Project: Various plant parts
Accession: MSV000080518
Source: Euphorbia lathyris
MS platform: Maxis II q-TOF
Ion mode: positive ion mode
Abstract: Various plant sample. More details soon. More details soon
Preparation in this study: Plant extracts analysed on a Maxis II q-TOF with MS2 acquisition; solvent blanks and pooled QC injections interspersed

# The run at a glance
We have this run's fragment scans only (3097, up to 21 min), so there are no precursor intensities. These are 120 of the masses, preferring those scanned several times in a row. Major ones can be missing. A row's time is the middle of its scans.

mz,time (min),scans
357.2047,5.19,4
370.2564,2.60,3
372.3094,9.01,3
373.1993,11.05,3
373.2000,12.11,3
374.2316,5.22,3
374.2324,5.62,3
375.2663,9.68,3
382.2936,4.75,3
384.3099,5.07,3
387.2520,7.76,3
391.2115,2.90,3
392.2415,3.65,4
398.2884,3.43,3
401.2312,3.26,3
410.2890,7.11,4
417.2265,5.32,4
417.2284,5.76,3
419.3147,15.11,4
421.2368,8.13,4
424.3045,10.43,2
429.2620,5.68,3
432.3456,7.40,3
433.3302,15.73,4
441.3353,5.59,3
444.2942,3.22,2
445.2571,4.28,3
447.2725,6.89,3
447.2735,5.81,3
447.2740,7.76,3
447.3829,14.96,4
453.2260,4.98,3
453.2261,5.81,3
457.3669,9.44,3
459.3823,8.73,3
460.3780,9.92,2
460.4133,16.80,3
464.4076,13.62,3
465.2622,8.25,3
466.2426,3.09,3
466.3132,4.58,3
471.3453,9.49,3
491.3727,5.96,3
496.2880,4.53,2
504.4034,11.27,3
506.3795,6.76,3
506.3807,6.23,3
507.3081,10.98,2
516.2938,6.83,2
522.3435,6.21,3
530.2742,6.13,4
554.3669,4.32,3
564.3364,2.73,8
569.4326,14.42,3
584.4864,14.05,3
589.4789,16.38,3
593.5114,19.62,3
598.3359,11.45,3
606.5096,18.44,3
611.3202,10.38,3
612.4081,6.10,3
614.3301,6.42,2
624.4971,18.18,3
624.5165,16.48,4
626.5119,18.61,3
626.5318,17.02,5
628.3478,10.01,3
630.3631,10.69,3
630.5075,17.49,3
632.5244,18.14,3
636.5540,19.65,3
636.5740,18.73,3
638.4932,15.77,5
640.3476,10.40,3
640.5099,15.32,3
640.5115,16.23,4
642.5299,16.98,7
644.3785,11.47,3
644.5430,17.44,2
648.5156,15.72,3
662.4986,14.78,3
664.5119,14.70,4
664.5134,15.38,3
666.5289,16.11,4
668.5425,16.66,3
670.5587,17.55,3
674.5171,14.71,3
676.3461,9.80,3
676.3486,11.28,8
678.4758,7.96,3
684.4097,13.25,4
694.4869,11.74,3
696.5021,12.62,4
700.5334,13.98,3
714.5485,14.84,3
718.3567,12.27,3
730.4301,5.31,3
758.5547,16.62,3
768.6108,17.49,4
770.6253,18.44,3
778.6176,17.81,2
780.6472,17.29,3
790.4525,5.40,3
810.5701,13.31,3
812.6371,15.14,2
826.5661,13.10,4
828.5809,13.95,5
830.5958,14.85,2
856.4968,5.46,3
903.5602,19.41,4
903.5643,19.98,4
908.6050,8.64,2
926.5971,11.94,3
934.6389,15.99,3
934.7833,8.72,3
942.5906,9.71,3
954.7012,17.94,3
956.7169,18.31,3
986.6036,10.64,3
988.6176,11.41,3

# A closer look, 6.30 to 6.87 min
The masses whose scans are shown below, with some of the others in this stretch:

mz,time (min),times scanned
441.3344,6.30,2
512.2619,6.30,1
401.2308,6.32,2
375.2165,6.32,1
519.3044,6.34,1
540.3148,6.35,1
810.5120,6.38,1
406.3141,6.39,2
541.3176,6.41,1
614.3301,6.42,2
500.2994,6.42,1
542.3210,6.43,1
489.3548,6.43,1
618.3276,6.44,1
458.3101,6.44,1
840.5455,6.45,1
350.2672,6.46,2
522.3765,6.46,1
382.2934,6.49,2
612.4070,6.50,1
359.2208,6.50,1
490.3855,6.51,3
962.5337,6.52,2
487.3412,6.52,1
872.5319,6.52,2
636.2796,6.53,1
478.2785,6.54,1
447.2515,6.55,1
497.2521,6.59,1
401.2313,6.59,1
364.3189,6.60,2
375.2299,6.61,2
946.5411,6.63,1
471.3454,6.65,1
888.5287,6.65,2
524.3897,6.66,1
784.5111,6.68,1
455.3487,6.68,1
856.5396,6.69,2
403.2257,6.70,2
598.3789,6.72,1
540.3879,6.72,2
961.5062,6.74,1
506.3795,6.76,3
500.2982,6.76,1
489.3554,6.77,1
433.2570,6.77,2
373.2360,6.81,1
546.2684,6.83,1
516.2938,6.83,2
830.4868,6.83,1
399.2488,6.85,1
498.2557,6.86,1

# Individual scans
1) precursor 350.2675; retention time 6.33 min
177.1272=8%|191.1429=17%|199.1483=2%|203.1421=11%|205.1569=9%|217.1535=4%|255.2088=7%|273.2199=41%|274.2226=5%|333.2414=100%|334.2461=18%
Ion formula C21H36NO3+; adduct and structure open. Estimated probability 1.00.
Assigned peaks:
  333.2414: C21H33O3+ loss of NH3
  273.2199: C19H29O+ loss of C2H7NO2
  255.2088: C19H27+
  205.1569: C14H21O+
  203.1421: C14H19O+
  191.1429: C13H19O+
  177.1272: C12H17O+

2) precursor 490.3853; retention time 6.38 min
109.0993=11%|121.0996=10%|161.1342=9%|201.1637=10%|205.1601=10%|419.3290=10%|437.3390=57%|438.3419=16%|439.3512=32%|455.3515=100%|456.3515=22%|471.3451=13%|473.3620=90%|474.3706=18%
Ion C30H52NO4+, likely [M+NH4]+ of C30H48O4; structure open. Estimated probability 0.94.
Assigned peaks:
  474.3706: C30H50O4+•
  473.3620: C30H49O4+ loss of NH3
  455.3515: C30H47O3+ loss of H2O + NH3
  437.3390: C30H45O2+ loss of 2 H2O + NH3
  419.3290: C30H43O+
  201.1637: C15H21+

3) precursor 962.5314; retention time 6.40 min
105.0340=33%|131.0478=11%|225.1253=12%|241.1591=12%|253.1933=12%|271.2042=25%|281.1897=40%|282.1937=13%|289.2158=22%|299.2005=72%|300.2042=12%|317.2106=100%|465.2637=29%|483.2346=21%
Formula: undetermined. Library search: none.

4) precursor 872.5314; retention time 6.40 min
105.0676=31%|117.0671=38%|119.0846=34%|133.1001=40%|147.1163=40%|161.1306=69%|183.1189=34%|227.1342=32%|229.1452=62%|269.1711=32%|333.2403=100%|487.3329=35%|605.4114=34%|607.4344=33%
Low-mass fragments fit 147.1163 C11H15+, 119.0846 C9H11+. Formula: undetermined. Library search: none.

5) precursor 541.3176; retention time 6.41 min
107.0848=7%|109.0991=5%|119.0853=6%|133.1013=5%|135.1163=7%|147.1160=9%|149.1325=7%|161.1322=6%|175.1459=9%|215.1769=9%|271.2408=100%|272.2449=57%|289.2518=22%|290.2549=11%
Low-mass fragments fit 147.1160 C11H15+, 135.1163 C10H15+, 119.0853 C9H11+, 107.0848 C8H11+. Formula: undetermined. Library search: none.

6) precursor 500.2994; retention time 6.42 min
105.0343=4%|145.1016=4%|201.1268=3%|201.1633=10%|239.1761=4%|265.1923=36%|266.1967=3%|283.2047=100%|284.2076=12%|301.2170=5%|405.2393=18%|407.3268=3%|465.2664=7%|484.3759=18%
Ion C29H42NO6+, likely [M+NH4]+ of C29H38O6; structure open. Estimated probability 0.96. Class: Prenol lipids.
Assigned peaks:
  405.2393: C27H33O3+
  283.2047: C20H27O+
  265.1923: C20H25+
  201.1633: C15H21+

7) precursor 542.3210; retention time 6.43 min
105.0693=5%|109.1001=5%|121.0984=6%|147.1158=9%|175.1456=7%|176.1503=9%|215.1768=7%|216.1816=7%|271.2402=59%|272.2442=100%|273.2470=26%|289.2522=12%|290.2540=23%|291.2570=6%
Low-mass fragments fit 147.1158 C11H15+, 109.1001 C8H13+, 105.0693 C8H9+. Formula: undetermined. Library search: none.

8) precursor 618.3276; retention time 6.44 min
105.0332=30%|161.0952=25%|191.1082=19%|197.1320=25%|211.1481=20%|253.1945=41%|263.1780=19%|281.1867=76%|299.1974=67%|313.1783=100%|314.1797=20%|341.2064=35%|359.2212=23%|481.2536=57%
Ion C33H48NO10+, likely [M+NH4]+ of C33H44O10; structure open. Estimated probability 0.81.
Assigned peaks:
  481.2536: C29H37O6+
  359.2212: C22H31O4+
  313.1783: C20H25O3+
  299.1974: C20H27O2+
  281.1867: C20H25O+
  263.1780: C20H23+
  253.1945: C19H25+
  211.1481: C16H19+
  197.1320: C15H17+
  161.0952: C11H13O+
  105.0332: C7H5O+

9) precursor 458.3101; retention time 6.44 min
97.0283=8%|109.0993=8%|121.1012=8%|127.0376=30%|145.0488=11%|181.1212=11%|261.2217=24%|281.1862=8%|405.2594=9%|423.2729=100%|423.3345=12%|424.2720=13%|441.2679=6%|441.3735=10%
Ion C24H44NO7+, likely [M+NH4]+ of C24H40O7; structure open. Estimated probability 0.95.
Assigned peaks:
  423.2729: C24H39O6+ loss of H2O + NH3
  405.2594: C24H37O5+ loss of 2 H2O + NH3
  181.1212: C11H17O2+
  145.0488: C6H9O4+
  127.0376: C6H7O3+
  97.0283: C5H5O2+

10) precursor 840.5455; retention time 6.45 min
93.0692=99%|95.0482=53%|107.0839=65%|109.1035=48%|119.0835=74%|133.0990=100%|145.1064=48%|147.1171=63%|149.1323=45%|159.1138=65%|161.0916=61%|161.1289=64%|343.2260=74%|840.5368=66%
Low-mass fragments fit 93.0692 C7H9+. Formula: undetermined. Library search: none.

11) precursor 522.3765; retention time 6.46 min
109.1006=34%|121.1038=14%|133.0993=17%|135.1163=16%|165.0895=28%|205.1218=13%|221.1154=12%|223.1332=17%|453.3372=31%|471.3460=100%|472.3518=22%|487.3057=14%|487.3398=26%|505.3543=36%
Ion C30H52NO6+, likely [M+NH4]+ of C30H48O6; structure open.

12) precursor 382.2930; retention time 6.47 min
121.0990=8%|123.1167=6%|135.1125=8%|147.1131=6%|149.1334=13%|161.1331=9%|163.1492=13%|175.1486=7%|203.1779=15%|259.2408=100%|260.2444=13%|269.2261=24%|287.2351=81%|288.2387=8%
Tentative formulas, best first: C22H40NO4+ 0.70. Under C22H40NO4+: assigned ions: 287.2351 C20H31O+, 269.2261 C20H29+, 259.2408 C19H31+, 203.1779 C15H23+, 123.1167 C9H15+. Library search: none.

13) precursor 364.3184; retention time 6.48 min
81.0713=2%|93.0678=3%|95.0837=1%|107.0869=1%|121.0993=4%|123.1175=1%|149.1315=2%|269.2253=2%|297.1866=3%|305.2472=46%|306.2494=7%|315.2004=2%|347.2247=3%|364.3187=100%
Tentative formulas, best first: C23H42NO2+ 0.46. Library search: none.

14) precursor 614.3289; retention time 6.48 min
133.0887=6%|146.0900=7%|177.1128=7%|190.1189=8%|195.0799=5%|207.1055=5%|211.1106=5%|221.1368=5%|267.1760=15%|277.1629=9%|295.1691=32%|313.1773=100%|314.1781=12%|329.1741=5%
Ion C34H48NO9+, likely [M+NH4]+ of C34H44O9; structure open. Estimated probability 0.82.
Assigned peaks:
  329.1741: C20H25O4+
  313.1773: C20H25O3+
  295.1691: C20H23O2+
  277.1629: C13H25O6+
  211.1106: C15H15O+
  195.0799: C14H11O+

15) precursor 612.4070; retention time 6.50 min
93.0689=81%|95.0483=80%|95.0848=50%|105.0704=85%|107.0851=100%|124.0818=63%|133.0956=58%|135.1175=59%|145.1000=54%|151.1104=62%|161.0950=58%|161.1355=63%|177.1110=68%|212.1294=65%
Low-mass fragments fit 145.1000 C11H13+, 107.0851 C8H11+, 95.0848 C7H11+, 93.0689 C7H9+. Formula: undetermined. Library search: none.

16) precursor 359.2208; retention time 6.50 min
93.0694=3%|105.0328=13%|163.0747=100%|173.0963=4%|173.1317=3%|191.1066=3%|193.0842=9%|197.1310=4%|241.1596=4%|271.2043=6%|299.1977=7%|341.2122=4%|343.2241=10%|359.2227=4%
Ion formula C22H31O4+; adduct and structure open. Estimated probability 0.99.
Assigned peaks:
  359.2227: C22H31O4+ precursor
  299.1977: C20H27O2+ loss of C2H4O2
  271.2043: C19H27O+ loss of C3H4O3
  193.0842: C11H13O3+
  163.0747: C10H11O2+
  105.0328: C7H5O+

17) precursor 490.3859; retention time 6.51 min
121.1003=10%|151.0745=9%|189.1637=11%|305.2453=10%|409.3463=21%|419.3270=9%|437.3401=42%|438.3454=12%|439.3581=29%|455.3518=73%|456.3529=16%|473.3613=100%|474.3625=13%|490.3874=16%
Ion C30H52NO4+, likely [M+NH4]+ of C30H48O4; structure open. Estimated probability 0.96.
Assigned peaks:
  490.3874: C30H52NO4+ precursor
  473.3613: C30H49O4+ loss of NH3
  455.3518: C30H47O3+ loss of H2O + NH3
  437.3401: C30H45O2+ loss of 2 H2O + NH3
  419.3270: C30H43O+
  409.3463: C29H45O+
  305.2453: C20H33O2+
  189.1637: C14H21+
  151.0745: C9H11O2+

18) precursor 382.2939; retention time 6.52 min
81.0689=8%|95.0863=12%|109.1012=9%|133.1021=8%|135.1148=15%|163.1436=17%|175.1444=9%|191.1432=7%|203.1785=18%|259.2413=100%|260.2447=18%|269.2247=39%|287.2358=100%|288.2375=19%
Ion C22H40NO4+, likely [M+NH4]+ of C22H36O4; structure open. Estimated probability 0.94.
Assigned peaks:
  287.2358: C20H31O+
  269.2247: C20H29+
  259.2413: C19H31+
  203.1785: C15H23+
  109.1012: C8H13+
  81.0689: C6H9+

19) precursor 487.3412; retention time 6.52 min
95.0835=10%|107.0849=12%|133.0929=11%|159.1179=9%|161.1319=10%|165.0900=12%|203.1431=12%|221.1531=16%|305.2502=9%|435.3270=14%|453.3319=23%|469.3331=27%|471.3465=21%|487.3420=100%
Tentative composition C30H47O5+.

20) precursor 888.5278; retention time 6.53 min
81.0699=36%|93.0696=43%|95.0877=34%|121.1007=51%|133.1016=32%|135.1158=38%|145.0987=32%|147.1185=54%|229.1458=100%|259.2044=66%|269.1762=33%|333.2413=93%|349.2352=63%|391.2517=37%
Low-mass fragments fit 135.1158 C10H15+, 93.0696 C7H9+, 81.0699 C6H9+. Formula: undetermined. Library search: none.

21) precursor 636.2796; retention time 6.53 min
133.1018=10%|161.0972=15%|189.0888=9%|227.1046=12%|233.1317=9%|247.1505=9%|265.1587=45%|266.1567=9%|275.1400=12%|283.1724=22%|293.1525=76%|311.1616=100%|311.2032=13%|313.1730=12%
Formula: undetermined. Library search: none.

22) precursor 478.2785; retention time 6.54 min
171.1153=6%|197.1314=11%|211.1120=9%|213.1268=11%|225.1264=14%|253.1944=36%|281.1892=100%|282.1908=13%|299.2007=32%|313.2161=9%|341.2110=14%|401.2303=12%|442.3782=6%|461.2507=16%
Ion C26H40NO7+, likely [M+NH4]+ of C26H36O7; structure open. Estimated probability 0.78. Class: Prenol lipids.
Assigned peaks:
  461.2507: C26H37O7+ loss of NH3
  401.2303: C24H33O5+ loss of C2H7NO2
  341.2110: C22H29O3+
  313.2161: C21H29O2+
  299.2007: C20H27O2+
  281.1892: C20H25O+
  253.1944: C19H25+
  225.1264: C16H17O+
  213.1268: C15H17O+
  197.1314: C15H17+
  171.1153: C13H15+

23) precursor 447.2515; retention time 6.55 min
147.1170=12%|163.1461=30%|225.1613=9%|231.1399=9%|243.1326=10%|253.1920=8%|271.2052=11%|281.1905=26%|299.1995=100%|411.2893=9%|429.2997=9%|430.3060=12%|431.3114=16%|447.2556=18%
Tentative composition C29H35O4+. Estimated probability 0.80.
Candidates for C29H36O5 [M+H-H2O]+, with the chance of each:
  C=C1CC23CCC4C(C)(C(=O)O)C(OC(=O)C=Cc5ccccc5)CCC4(C)C2(O)CCC1C3 0.18
  C=C1C2CCC3C4(C)CCCC(C)(C(=O)O)C4CC(OC(=O)C=Cc4ccccc4)C3(C2)C1O 0.05
  other 0.77
Assigned peaks:
  447.2556: C29H35O4+ precursor
  299.1995: C20H27O2+
  271.2052: C19H27O+
  253.1920: C19H25+
  225.1613: C17H21+
  147.1170: C11H15+

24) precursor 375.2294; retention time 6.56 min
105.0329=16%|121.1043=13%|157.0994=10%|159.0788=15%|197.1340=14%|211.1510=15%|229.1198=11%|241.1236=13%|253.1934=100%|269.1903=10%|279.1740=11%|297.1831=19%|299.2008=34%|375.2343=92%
Neutral losses: C6H6 to 297.1831. Formula: undetermined. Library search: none.

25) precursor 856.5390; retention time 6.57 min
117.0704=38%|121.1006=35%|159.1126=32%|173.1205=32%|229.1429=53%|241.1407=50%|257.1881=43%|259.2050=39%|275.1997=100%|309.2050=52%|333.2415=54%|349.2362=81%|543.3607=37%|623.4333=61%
Formula: undetermined. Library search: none.

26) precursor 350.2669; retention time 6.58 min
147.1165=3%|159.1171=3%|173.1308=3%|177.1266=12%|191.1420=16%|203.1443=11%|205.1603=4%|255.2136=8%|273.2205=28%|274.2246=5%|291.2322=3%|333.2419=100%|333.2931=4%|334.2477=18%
Ion C21H36NO3+, likely [M+NH4]+ of C21H32O3; structure open. Estimated probability 0.95.
Assigned peaks:
  333.2419: C21H33O3+ loss of NH3
  273.2205: C19H29O+ loss of C2H7NO2
  191.1420: C13H19O+
  177.1266: C12H17O+

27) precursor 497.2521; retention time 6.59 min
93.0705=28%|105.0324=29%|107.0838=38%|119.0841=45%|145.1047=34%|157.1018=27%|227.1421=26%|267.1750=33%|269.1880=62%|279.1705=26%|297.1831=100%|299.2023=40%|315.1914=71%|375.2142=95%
Tentative composition C29H37O7+.

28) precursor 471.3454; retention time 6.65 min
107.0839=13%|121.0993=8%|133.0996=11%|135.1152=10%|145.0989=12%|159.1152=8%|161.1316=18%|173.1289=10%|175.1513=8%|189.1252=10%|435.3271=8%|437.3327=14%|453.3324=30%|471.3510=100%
Neutral losses: H2O to 453.3324. Low-mass fragments fit 159.1152 C12H15+. Formula: undetermined. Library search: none.

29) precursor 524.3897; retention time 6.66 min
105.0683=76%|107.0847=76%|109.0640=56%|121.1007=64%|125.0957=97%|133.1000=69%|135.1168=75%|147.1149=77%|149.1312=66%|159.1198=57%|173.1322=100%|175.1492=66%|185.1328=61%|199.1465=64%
Ion C30H54NO6+, likely [M+NH4]+ of C30H50O6; structure open. Estimated probability 0.73.
Assigned peaks:
  199.1465: C15H19+
  173.1322: C13H17+
  135.1168: C10H15+
  125.0957: C8H13O+
  109.0640: C7H9O+
  107.0847: C8H11+
  105.0683: C8H9+

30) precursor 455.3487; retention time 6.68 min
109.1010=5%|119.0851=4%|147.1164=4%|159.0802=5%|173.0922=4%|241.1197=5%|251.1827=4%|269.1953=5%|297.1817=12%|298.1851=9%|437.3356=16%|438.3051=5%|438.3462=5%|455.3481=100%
Ion formula C30H47O3+; adduct and structure open.

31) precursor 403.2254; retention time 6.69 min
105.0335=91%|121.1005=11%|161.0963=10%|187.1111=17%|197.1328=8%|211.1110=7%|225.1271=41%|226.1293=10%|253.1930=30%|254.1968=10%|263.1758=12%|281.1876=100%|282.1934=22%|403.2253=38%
Tentative composition C27H31O3+. Estimated probability 0.89.
Assigned peaks:
  403.2253: C27H31O3+ precursor
  281.1876: C20H25O+
  253.1930: C19H25+
  225.1271: C16H17O+
  211.1110: C15H15O+
  187.1111: C13H15O+
  105.0335: C7H5O+

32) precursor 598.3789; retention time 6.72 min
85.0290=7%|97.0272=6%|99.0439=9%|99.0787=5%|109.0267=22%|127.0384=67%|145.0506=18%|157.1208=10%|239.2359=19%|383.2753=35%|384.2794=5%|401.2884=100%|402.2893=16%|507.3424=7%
Ion C28H56NO12+, likely [M+NH4]+ of C28H52O12; structure open. Estimated probability 0.81.
Candidates for C28H52O12 [M+NH4]+, with the chance of each:
  CCCCCCCCCCCCCCCC(=O)OCC1OC(OC2(CO)OC(CO)C(O)C2O)C(O)C(O)C1O 0.18
  CCCCCCCCCCCCCCCC(=O)OCC1OC(CO)(OC2OC(CO)C(O)C(O)C2O)C(O)C1O 0.16
  alpha,alpha'-Trehalose 6-palmitate, CCCCCCCCCCCCCCCC(=O)OCC1OC(OC2OC(CO)C(O)C(O)C2O)C(O)C(O)C1O 0.11
  CCCCCCCCCCCCCCCC(=O)OCC1(OC2OC(CO)C(O)C(O)C2O)OC(CO)C(O)C1O 0.03
  CCCCCCCCCCCCCCCC(=O)OC1C(O)C(CO)OC(OC2OC(CO)C(O)C(O)C2O)C1O 0.03
  other 0.49
Assigned peaks:
  401.2884: C22H41O6+
  239.2359: C16H31O+
  157.1208: C9H17O2+
  127.0384: C6H7O3+
  109.0267: C6H5O2+
  99.0439: C5H7O2+
  97.0272: C5H5O2+
  85.0290: C4H5O2+

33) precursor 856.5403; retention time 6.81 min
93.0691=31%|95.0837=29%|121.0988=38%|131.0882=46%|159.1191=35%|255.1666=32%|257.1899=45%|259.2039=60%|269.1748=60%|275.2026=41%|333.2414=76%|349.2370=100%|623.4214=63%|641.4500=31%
Low-mass fragments fit 93.0691 C7H9+. Formula: undetermined. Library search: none.

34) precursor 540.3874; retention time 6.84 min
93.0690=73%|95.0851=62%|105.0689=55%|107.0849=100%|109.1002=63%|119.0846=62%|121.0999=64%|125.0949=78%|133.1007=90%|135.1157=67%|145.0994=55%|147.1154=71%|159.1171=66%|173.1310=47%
Ion C30H54NO7+, likely [M+NH4]+ of C30H50O7; structure open. Estimated probability 0.90.
Assigned peaks:
  173.1310: C13H17+
  147.1154: C11H15+
  145.0994: C11H13+
  135.1157: C10H15+
  125.0949: C8H13O+
  119.0846: C9H11+
  109.1002: C8H13+
  107.0849: C8H11+
  105.0689: C8H9+
  95.0851: C7H11+
  93.0690: C7H9+

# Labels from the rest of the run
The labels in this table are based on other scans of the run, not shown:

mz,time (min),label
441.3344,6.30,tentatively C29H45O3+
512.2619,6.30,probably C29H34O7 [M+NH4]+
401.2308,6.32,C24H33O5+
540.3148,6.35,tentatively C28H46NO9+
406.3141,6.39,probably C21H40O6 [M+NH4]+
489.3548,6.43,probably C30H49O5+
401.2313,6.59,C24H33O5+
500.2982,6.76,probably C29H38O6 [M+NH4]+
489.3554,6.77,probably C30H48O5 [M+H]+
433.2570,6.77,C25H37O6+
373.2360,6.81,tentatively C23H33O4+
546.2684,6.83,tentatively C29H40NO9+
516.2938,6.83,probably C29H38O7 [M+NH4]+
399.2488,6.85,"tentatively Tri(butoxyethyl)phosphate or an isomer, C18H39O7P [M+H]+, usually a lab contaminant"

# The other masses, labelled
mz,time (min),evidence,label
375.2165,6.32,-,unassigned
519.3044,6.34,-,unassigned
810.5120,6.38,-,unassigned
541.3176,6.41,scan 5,unassigned
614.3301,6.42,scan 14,probably C34H44O9 [M+NH4]+
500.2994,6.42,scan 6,probably C29H38O6 [M+NH4]+
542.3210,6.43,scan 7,unassigned
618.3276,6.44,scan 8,probably C33H44O10 [M+NH4]+
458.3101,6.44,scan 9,probably C24H40O7 [M+NH4]+
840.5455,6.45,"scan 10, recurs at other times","unassigned (perhaps background, or a peak's tail)"
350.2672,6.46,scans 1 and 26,probably C21H32O3 [M+NH4]+
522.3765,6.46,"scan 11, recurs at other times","probably C30H48O6 [M+NH4]+ (perhaps background, or a peak's tail)"
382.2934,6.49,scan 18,probably C22H36O4 [M+NH4]+
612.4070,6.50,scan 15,unassigned
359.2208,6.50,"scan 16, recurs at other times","C22H31O4+ (perhaps background, or a peak's tail)"
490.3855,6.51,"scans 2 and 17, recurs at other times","probably C30H48O4 [M+NH4]+ (perhaps background, or a peak's tail)"
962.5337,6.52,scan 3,unassigned
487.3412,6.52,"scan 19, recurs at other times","tentatively C30H47O5+ (perhaps background, or a peak's tail)"
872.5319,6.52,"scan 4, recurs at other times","unassigned (perhaps background, or a peak's tail)"
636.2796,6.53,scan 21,unassigned
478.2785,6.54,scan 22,probably C26H36O7 [M+NH4]+
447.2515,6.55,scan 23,tentatively C29H35O4+
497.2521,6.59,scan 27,tentatively C29H37O7+
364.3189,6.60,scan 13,unassigned
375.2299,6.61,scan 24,unassigned
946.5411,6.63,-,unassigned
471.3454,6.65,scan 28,unassigned
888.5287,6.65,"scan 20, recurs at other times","unassigned (perhaps background, or a peak's tail)"
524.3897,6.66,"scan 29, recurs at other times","probably C30H50O6 [M+NH4]+ (perhaps background, or a peak's tail)"
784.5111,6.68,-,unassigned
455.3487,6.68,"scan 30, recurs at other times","probably C30H47O3+ (perhaps background, or a peak's tail)"
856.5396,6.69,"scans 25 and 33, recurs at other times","unassigned (perhaps background, or a peak's tail)"
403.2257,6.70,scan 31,tentatively C27H31O3+
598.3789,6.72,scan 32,probably C28H52O12 [M+NH4]+
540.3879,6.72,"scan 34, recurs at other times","probably C30H50O7 [M+NH4]+ (perhaps background, or a peak's tail)"
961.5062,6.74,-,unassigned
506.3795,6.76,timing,probably [M+NH4]+ of the molecule that gives 489.3554 (C30H48O5)
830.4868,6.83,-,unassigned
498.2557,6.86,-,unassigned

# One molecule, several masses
- At 6.77 min, 2 masses probably come from one molecule, C30H48O5: 489.3554 [M+H]+ and 506.3795 [M+NH4]+.